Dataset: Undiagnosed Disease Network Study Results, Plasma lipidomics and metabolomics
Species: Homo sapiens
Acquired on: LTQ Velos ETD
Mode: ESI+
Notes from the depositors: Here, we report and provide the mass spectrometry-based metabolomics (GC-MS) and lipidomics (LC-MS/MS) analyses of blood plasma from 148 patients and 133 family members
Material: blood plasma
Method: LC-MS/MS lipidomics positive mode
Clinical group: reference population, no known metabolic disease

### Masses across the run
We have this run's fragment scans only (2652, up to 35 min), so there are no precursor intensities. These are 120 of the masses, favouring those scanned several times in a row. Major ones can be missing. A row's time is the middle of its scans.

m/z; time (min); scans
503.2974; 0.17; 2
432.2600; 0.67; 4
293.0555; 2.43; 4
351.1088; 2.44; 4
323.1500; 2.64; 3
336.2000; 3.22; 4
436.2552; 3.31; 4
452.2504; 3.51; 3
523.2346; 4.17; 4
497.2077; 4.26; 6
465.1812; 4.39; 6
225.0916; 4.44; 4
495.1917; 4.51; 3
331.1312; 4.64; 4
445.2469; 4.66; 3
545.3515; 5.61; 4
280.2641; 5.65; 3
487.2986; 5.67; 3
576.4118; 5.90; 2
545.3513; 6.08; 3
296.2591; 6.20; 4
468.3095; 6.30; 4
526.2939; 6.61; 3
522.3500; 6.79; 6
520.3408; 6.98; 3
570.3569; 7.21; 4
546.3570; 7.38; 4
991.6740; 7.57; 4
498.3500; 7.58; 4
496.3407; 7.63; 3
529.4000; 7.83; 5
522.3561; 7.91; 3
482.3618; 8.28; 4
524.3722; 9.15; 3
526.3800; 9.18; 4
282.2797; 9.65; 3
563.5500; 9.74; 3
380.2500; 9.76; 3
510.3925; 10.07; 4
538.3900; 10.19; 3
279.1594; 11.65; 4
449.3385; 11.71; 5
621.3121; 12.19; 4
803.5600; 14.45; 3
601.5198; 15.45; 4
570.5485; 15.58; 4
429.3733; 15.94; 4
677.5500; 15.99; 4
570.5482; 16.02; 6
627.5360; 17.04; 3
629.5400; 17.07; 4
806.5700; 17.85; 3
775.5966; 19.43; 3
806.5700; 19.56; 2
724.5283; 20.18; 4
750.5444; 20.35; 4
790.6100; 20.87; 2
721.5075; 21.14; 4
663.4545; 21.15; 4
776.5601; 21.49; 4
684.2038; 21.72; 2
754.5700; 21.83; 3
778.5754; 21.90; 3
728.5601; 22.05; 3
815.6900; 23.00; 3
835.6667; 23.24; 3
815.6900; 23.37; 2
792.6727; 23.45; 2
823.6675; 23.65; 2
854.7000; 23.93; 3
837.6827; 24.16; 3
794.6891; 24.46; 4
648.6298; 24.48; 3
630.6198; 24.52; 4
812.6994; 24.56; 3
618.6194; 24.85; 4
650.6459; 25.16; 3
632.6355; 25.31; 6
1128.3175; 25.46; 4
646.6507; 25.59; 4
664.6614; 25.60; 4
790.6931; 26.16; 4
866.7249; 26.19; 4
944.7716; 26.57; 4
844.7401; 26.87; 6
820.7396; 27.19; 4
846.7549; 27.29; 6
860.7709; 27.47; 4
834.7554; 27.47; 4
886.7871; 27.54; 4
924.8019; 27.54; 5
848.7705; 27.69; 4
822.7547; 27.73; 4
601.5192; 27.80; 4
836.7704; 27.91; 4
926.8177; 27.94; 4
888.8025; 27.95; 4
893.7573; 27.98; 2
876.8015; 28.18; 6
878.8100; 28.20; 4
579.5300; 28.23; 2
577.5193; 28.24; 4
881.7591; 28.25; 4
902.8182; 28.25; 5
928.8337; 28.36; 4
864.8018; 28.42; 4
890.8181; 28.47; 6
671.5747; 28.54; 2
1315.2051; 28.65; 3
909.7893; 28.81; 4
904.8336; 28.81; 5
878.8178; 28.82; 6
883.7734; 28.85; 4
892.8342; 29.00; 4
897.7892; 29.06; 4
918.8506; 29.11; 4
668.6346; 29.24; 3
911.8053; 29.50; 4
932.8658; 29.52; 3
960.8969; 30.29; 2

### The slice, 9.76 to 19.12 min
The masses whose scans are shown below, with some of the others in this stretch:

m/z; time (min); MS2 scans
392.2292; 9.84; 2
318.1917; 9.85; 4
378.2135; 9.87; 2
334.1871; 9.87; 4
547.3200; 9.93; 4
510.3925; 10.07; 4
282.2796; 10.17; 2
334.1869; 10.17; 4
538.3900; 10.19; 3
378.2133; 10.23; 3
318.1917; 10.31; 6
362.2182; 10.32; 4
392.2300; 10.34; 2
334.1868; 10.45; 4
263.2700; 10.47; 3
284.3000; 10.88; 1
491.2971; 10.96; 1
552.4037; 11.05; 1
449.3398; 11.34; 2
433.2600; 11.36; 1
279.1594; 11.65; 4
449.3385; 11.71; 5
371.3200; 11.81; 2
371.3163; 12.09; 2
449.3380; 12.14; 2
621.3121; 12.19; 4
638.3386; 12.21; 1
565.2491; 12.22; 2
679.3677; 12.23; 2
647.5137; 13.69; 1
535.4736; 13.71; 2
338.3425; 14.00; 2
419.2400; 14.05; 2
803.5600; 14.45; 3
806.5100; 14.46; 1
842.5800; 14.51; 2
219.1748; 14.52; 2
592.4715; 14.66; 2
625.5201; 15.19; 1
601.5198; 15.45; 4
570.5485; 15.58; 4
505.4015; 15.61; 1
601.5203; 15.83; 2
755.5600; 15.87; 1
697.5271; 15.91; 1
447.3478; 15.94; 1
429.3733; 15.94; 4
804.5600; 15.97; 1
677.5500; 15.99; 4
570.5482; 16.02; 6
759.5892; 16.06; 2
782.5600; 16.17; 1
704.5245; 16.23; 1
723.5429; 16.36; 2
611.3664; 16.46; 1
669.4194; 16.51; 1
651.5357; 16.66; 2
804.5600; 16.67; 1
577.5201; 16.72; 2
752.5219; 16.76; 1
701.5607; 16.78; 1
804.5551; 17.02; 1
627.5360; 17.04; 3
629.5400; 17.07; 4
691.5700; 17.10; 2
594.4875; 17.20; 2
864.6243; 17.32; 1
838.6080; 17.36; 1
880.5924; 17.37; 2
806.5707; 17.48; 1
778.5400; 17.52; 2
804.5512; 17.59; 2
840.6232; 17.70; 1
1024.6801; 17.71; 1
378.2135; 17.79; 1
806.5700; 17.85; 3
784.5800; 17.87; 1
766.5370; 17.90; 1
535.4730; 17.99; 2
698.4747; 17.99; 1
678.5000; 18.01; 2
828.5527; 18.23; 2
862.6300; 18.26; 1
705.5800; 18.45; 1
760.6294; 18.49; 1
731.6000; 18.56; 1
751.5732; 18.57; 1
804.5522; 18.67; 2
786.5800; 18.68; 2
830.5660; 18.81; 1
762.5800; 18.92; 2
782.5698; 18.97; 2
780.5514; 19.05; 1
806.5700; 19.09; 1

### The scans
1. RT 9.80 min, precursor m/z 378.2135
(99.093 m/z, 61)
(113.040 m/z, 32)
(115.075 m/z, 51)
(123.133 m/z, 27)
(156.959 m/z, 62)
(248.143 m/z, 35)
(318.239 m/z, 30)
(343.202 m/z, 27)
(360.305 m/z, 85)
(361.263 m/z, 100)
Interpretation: Formula: undetermined. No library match.

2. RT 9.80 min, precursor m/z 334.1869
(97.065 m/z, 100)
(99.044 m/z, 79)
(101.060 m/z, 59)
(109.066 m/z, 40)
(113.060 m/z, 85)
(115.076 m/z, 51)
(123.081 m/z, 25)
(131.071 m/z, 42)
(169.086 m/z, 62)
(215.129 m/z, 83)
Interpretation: Ion C15H28NO7+, likely [M+NH4]+ of C15H24O7; structure open. A better scan would help confirm this. (p = 0.75).
Fragment ions: 215.129: C11H19O4+ | 169.086: C9H13O3+ | 131.071: C6H11O3+ | 123.081: C8H11O+ | 115.076: C6H11O2+ | 113.060: C6H9O2+ | 109.066: C7H9O+ | 101.060: C5H9O2+ | 99.044: C5H7O2+ | 97.065: C6H9O+

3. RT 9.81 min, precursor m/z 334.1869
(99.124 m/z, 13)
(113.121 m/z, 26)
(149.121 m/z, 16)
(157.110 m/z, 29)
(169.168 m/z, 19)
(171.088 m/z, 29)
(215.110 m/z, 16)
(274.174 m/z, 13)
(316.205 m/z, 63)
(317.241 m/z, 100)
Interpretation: Composition C15H28NO7+; not identified further. A better scan would help confirm this. Some main peaks are unassigned, so the spectrum may be mixed.

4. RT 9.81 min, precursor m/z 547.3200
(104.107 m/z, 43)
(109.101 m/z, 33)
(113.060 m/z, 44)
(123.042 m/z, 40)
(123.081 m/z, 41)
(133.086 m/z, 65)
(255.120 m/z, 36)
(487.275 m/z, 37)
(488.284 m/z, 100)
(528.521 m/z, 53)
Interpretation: Low-mass fragments fit 133.086 C6H13O3+, 123.081 C8H11O+, 113.060 C6H9O2+, 109.101 C8H13+, 104.107 C5H14NO+. Possible markers: 133.086 (polyethylene glycol unit), 104.107 (choline). Formula: undetermined. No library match.

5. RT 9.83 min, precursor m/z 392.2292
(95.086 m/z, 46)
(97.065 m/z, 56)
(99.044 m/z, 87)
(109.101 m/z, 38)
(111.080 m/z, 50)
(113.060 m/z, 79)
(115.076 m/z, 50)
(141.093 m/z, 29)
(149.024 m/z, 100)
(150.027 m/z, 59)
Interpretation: Tentative composition C18H34NO8+. A better scan would help confirm this. (p = 0.61).
Fragment ions: 149.024: C8H5O3+ | 115.076: C6H11O2+ | 113.060: C6H9O2+ | 111.080: C7H11O+ | 109.101: C8H13+ | 99.044: C5H7O2+ | 97.065: C6H9O+ | 95.086: C7H11+

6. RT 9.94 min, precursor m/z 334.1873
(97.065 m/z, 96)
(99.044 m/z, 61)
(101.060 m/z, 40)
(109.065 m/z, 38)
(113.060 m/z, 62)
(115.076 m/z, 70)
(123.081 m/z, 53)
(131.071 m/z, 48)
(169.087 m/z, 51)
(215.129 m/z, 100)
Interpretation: Ion C15H28NO7+, likely [M+NH4]+ of C15H24O7; structure open. A better scan would help confirm this. (p = 0.71).
Fragment ions: 215.129: C11H19O4+ | 169.087: C9H13O3+ | 131.071: C6H11O3+ | 123.081: C8H11O+ | 115.076: C6H11O2+ | 113.060: C6H9O2+ | 109.065: C7H9O+ | 101.060: C5H9O2+ | 99.044: C5H7O2+ | 97.065: C6H9O+

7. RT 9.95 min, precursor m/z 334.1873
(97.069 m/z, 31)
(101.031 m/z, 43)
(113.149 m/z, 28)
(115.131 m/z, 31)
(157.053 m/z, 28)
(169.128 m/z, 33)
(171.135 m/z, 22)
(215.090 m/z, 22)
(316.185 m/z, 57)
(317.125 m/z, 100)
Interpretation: Tentative composition C15H28NO7+. A better scan would help confirm this. Some main peaks are unassigned, so the spectrum may be mixed.

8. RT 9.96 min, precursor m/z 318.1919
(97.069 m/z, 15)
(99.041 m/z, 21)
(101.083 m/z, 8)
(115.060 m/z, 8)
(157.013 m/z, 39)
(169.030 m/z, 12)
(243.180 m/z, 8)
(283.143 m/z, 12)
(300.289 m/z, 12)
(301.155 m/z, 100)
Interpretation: Composition C15H28NO6+; not identified further. A better scan would help confirm this. Some main peaks are unassigned, so the spectrum may be mixed.

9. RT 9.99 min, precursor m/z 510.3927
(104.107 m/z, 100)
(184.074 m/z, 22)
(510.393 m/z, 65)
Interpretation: Probably LPC O-18:0, C26H56NO6P, as [M+H]+. (p = 0.76).
Fragment ions: 510.393: C26H57NO6P+ (precursor) | 184.074: C5H15NO4P+ | 104.107: C5H14NO+

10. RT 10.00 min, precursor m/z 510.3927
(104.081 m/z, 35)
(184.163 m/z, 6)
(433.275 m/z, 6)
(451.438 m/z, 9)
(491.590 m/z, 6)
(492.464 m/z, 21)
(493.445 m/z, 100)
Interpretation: Tentative composition C26H57NO6P+. A better scan would help confirm this. Some main peaks are unassigned, so the spectrum may be mixed.

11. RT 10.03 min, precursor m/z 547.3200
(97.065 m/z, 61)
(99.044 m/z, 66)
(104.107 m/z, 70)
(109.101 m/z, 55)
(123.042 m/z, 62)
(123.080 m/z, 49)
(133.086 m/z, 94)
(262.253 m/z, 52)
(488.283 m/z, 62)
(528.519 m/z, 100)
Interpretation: Low-mass fragments fit 133.086 C6H13O3+, 109.101 C8H13+, 104.107 C5H14NO+. Possible markers: 133.086 (polyethylene glycol unit), 104.107 (choline). Formula: undetermined. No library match.

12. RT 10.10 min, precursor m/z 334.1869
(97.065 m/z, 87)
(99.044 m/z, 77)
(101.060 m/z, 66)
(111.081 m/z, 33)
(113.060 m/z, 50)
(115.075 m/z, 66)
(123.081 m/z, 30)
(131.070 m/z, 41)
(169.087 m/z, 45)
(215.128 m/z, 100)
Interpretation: Ion C15H28NO7+, likely [M+NH4]+ of C15H24O7; structure open. A better scan would help confirm this. (p = 0.75).
Fragment ions: 215.128: C11H19O4+ | 169.087: C9H13O3+ | 131.070: C6H11O3+ | 123.081: C8H11O+ | 115.075: C6H11O2+ | 113.060: C6H9O2+ | 111.081: C7H11O+ | 101.060: C5H9O2+ | 99.044: C5H7O2+ | 97.065: C6H9O+

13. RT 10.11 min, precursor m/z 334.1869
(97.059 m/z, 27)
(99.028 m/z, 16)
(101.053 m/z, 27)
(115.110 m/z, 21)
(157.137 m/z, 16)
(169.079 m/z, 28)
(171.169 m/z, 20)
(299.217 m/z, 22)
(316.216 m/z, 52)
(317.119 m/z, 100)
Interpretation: Composition C15H28NO7+; not identified further. A better scan would help confirm this. Some main peaks are unassigned, so the spectrum may be mixed.

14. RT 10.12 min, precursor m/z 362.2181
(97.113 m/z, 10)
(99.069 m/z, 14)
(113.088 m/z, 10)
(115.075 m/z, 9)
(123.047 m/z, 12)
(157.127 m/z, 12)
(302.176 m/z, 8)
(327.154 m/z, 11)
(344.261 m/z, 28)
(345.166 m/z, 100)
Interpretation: Composition C17H32NO7+; not identified further. A better scan would help confirm this. Some main peaks are unassigned, so the spectrum may be mixed.

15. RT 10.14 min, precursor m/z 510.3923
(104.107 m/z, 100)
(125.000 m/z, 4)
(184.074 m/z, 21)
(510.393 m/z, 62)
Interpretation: Probably LPC O-18:0, C26H56NO6P, as [M+H]+. (p = 0.75).
Fragment ions: 510.393: C26H57NO6P+ (precursor) | 184.074: C5H15NO4P+ | 125.000: C2H6O4P+ | 104.107: C5H14NO+

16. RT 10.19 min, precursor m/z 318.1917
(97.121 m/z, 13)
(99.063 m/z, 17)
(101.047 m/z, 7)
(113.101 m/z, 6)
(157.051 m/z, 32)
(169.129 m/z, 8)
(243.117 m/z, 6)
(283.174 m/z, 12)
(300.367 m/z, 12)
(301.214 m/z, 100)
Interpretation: Composition C15H28NO6+; not identified further. A better scan would help confirm this. Some main peaks are unassigned, so the spectrum may be mixed.

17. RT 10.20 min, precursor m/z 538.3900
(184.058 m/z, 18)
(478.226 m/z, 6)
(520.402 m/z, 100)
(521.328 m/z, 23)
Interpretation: Composition C27H57NO7P+; not identified further. A better scan would help confirm this. Some main peaks are unassigned, so the spectrum may be mixed.

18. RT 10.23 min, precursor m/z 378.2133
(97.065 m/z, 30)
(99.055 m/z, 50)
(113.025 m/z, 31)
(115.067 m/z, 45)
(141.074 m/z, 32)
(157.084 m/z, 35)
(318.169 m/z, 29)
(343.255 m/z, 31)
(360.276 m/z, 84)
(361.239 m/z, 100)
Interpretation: Low-mass fragments fit 99.055 C4H7N2O+, 97.065 C6H9O+. Formula: undetermined. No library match.

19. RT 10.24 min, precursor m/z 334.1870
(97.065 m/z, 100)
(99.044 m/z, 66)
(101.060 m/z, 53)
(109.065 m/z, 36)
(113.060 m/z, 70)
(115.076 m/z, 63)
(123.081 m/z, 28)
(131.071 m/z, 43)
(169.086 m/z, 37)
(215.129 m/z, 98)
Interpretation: Ion C15H28NO7+, likely [M+NH4]+ of C15H24O7; structure open. A better scan would help confirm this. (p = 0.75).
Fragment ions: 215.129: C11H19O4+ | 169.086: C9H13O3+ | 131.071: C6H11O3+ | 123.081: C8H11O+ | 115.076: C6H11O2+ | 113.060: C6H9O2+ | 109.065: C7H9O+ | 101.060: C5H9O2+ | 99.044: C5H7O2+ | 97.065: C6H9O+

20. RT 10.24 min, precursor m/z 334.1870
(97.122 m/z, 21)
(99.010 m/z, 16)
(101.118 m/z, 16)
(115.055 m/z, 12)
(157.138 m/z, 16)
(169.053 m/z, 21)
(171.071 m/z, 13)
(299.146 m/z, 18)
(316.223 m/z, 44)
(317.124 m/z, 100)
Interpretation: Composition C15H28NO7+; not identified further. A better scan would help confirm this. Some main peaks are unassigned, so the spectrum may be mixed.

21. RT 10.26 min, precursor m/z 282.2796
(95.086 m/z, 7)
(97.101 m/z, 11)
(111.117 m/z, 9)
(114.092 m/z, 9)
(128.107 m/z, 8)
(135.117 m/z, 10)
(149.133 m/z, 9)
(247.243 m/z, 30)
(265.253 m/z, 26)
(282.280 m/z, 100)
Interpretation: Tentatively the lipid FA 18:1 amide (C18H35NO, [M+H]+). (p = 0.50).
Fragment ions: 282.280: C18H36NO+ (precursor) | 265.253: C18H33O+ | 247.243: C18H31+ | 149.133: C11H17+ | 135.117: C10H15+ | 128.107: C7H14NO+ | 114.092: C6H12NO+ | 111.117: C8H15+ | 97.101: C7H13+ | 95.086: C7H11+

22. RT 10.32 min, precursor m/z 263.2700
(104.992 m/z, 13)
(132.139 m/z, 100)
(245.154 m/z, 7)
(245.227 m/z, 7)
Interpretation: Tentative composition C14H35N2O2+. (p = 0.74).
Fragment ions: 132.139: C7H18NO+

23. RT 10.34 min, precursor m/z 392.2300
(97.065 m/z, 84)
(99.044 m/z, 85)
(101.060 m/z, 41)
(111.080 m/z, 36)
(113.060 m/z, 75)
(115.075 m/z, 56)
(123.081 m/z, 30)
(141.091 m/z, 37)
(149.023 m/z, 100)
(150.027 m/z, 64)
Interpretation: Tentative composition C18H34NO8+. A better scan would help confirm this. (p = 0.64).
Fragment ions: 149.023: C8H5O3+ | 141.091: C8H13O2+ | 123.081: C8H11O+ | 115.075: C6H11O2+ | 113.060: C6H9O2+ | 111.080: C7H11O+ | 101.060: C5H9O2+ | 99.044: C5H7O2+ | 97.065: C6H9O+

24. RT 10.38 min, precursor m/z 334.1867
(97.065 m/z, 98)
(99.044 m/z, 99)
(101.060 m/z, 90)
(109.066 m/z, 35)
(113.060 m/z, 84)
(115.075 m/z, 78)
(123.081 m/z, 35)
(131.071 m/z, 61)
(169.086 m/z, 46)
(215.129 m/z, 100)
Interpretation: Tentative composition C15H28NO7+. The call may need more than this one scan. (p = 0.80).
Fragment ions: 215.129: C11H19O4+ | 169.086: C9H13O3+ | 131.071: C6H11O3+ | 123.081: C8H11O+ | 115.075: C6H11O2+ | 113.060: C6H9O2+ | 109.066: C7H9O+ | 101.060: C5H9O2+ | 99.044: C5H7O2+ | 97.065: C6H9O+

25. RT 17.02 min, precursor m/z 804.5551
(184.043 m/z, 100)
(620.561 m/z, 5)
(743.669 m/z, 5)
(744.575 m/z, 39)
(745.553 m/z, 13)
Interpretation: Composition C46H79NO8P+; not identified further. (p = 0.91). Class: Glycerophospholipids.
Fragment ions: 745.553: C45H78O6P+ | 620.561: C39H74NO4+

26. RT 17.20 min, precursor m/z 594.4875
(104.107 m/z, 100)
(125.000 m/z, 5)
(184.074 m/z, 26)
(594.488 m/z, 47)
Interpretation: Composition C32H69NO6P+; not identified further. (p = 1.00). Class: Glycerophospholipids.
Fragment ions: 594.488: C32H69NO6P+ (precursor) | 184.074: C5H15NO4P+ | 125.000: C2H6O4P+ | 104.107: C5H14NO+

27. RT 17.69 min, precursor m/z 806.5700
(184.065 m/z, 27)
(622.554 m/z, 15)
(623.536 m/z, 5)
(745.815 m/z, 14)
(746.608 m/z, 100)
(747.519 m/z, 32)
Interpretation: Tentative composition C46H81NO8P+. Some main peaks are unassigned, so the spectrum may be mixed.

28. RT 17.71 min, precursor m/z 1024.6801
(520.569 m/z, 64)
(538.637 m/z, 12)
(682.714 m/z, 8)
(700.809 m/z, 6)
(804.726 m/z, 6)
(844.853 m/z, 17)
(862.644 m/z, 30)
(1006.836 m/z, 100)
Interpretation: Tentative composition C52H98NO18+. A better scan would help confirm this. Some main peaks are unassigned, so the spectrum may be mixed.

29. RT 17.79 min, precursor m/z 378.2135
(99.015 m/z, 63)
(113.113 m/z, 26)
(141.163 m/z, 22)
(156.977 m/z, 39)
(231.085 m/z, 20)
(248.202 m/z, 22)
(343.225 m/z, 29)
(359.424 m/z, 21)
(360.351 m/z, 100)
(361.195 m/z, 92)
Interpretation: Tentative composition C17H32NO8+. A better scan would help confirm this.

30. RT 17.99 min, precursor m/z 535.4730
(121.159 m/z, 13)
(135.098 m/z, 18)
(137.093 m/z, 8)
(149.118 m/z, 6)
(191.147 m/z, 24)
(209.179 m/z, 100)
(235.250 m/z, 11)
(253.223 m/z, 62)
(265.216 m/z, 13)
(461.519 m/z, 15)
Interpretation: Composition C34H63O4+; not identified further. A better scan would help confirm this.

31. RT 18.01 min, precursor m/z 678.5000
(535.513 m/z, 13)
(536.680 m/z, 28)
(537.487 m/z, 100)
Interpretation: Tentative composition C36H71NO8P+. The selected precursor is its M+2 isotope peak. (p = 0.53)

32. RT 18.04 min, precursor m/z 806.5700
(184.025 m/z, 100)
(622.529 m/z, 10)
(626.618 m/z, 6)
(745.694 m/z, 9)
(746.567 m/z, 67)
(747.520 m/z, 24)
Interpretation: Probably PC 38:6, C46H80NO8P, as [M+H]+. A better scan would help confirm this. (p = 0.76).
Fragment ions: 747.520: C43H74NO7P+• | 184.025: C7H6NO5+

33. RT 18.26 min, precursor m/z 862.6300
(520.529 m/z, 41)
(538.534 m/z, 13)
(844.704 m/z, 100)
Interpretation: Tentative composition C46H88NO13+. A better scan would help confirm this. Some main peaks are unassigned, so the spectrum may be mixed.

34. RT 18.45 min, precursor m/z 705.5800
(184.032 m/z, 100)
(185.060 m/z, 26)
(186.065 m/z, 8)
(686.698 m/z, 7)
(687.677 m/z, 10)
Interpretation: Ranked ion formulas (unconfirmed): C40H82O7P+, score 0.25. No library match.

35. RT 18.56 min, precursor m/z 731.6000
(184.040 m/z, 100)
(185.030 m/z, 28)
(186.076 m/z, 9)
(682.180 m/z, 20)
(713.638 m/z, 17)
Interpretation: Tentatively the lipid SM 36:2;O2 (C41H81N2O6P, [M+H]+). The selected precursor is its M+2 isotope peak. (p = 0.59)

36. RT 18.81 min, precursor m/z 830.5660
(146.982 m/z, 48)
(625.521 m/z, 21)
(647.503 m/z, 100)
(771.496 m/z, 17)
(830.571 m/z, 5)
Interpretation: Ion C46H82NNaO8P+, likely [M+Na]+ of C46H82NO8P; structure open. (p = 0.78).
Fragment ions: 830.571: C46H82NNaO8P+ (precursor) | 771.496: C43H73NaO8P+ | 625.521: C41H69O4+ | 146.982: C2H5NaO4P+

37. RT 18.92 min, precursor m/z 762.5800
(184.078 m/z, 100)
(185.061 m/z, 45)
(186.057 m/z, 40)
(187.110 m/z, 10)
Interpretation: Tentative composition C45H81NO6P+. Some main peaks are unassigned, so the spectrum may be mixed.

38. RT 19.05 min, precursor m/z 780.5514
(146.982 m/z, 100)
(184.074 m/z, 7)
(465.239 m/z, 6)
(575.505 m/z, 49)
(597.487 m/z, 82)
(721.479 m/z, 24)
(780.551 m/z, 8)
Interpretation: Ion C42H80NNaO8P+, likely [M+Na]+ of C42H80NO8P; structure open. (p = 0.83).
Fragment ions: 780.551: C42H80NNaO8P+ (precursor) | 721.479: C39H71NaO8P+ | 575.505: C37H67O4+ | 465.239: C23H39NaO6P+ | 146.982: C2H5NaO4P+

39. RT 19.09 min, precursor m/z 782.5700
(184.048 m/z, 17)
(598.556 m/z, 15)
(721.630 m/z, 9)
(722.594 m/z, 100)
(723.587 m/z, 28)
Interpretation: Tentative composition C44H81NO8P+.

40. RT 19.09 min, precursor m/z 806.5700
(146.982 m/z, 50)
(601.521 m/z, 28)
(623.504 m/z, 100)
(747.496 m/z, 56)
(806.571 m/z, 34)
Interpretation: Probably PC 36:3, C44H82NO8P, as [M+Na]+. (p = 0.83).
Fragment ions: 806.571: C44H82NNaO8P+ (precursor) | 747.496: C41H73NaO8P+ | 601.521: C39H69O4+ | 146.982: C2H5NaO4P+

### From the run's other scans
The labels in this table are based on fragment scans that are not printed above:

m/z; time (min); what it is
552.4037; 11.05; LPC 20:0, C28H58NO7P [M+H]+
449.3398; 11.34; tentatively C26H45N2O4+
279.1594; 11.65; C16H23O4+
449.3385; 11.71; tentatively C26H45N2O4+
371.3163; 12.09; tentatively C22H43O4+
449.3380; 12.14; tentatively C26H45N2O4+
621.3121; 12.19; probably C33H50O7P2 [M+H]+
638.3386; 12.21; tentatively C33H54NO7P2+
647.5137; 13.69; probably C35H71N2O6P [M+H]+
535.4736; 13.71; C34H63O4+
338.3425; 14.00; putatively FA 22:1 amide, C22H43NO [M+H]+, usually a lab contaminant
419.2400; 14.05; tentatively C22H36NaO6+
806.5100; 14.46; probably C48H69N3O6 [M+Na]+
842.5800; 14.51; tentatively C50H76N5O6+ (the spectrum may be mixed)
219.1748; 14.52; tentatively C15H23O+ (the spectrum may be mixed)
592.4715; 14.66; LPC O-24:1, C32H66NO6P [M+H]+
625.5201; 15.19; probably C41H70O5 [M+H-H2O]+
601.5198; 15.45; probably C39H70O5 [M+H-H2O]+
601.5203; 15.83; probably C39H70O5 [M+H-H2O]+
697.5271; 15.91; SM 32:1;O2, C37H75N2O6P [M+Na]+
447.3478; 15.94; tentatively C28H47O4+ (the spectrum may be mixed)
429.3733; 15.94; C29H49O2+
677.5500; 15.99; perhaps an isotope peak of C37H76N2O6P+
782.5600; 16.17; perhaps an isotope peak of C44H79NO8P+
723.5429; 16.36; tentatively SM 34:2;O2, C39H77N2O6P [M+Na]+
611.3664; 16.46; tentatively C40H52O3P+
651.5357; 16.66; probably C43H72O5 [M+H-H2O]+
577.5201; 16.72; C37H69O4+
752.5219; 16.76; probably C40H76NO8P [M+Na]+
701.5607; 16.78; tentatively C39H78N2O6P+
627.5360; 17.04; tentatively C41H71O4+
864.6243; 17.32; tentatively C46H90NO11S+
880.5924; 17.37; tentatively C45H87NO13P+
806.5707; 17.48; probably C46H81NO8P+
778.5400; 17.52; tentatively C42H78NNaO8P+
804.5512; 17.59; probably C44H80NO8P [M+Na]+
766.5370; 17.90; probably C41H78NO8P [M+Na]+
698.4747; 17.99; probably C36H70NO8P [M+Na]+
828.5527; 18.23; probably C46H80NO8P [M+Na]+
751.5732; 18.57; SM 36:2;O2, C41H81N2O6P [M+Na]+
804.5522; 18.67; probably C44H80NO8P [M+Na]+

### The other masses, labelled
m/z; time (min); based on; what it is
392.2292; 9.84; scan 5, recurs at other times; tentatively C18H34NO8+ (perhaps background, or a peak's tail)
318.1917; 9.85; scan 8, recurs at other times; probably C15H28NO6+ (the spectrum may be mixed) (perhaps background, or a peak's tail)
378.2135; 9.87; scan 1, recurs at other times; not assigned (perhaps background, or a peak's tail)
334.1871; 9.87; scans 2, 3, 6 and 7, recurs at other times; probably C15H24O7 [M+NH4]+ (perhaps background, or a peak's tail)
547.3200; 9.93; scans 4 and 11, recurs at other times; not assigned (perhaps background, or a peak's tail)
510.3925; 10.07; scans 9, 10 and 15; likely LPC O-18:0, C26H56NO6P [M+H]+
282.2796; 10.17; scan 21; tentatively FA 18:1 amide, C18H35NO [M+H]+, usually a lab contaminant
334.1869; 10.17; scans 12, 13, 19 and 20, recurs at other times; probably C15H24O7 [M+NH4]+ (perhaps background, or a peak's tail)
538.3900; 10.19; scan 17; probably C27H57NO7P+ (the spectrum may be mixed)
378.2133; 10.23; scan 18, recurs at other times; not assigned (perhaps background, or a peak's tail)
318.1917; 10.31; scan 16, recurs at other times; probably C15H28NO6+ (the spectrum may be mixed) (perhaps background, or a peak's tail)
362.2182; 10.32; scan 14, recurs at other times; probably C17H32NO7+ (the spectrum may be mixed) (perhaps background, or a peak's tail)
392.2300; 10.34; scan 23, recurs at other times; tentatively C18H34NO8+ (perhaps background, or a peak's tail)
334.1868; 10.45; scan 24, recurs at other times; tentatively C15H28NO7+ (perhaps background, or a peak's tail)
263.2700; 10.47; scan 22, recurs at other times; tentatively C14H35N2O2+ (perhaps background, or a peak's tail)
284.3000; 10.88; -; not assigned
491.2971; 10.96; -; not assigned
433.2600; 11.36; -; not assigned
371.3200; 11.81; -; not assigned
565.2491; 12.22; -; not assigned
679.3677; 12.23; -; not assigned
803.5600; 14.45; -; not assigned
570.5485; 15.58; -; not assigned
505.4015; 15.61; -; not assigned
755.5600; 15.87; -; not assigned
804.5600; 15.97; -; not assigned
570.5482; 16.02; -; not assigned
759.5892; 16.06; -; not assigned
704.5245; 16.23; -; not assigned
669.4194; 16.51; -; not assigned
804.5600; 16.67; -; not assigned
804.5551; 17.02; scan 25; C46H79NO8P+
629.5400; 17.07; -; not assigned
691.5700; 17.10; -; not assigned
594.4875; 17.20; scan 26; C32H69NO6P+
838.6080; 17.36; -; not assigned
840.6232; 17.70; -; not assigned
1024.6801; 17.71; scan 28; tentatively C52H98NO18+ (the spectrum may be mixed)
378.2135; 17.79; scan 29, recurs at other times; tentatively C17H32NO8+ (perhaps background, or a peak's tail)
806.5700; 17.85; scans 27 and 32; likely PC 38:6, C46H80NO8P [M+H]+
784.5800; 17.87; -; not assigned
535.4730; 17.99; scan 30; probably C34H63O4+
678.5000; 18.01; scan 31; perhaps an isotope peak of C36H71NO8P+
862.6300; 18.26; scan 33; tentatively C46H88NO13+ (the spectrum may be mixed)
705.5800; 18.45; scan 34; not assigned
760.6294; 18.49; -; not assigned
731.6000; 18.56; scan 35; perhaps an isotope peak of C41H82N2O6P+
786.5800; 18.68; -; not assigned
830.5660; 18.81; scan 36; probably C46H82NO8P [M+Na]+
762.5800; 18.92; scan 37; tentatively C45H81NO6P+ (the spectrum may be mixed)
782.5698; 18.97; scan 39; tentatively C44H81NO8P+
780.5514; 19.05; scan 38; probably C42H80NO8P [M+Na]+
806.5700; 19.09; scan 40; likely PC 36:3, C44H82NO8P [M+Na]+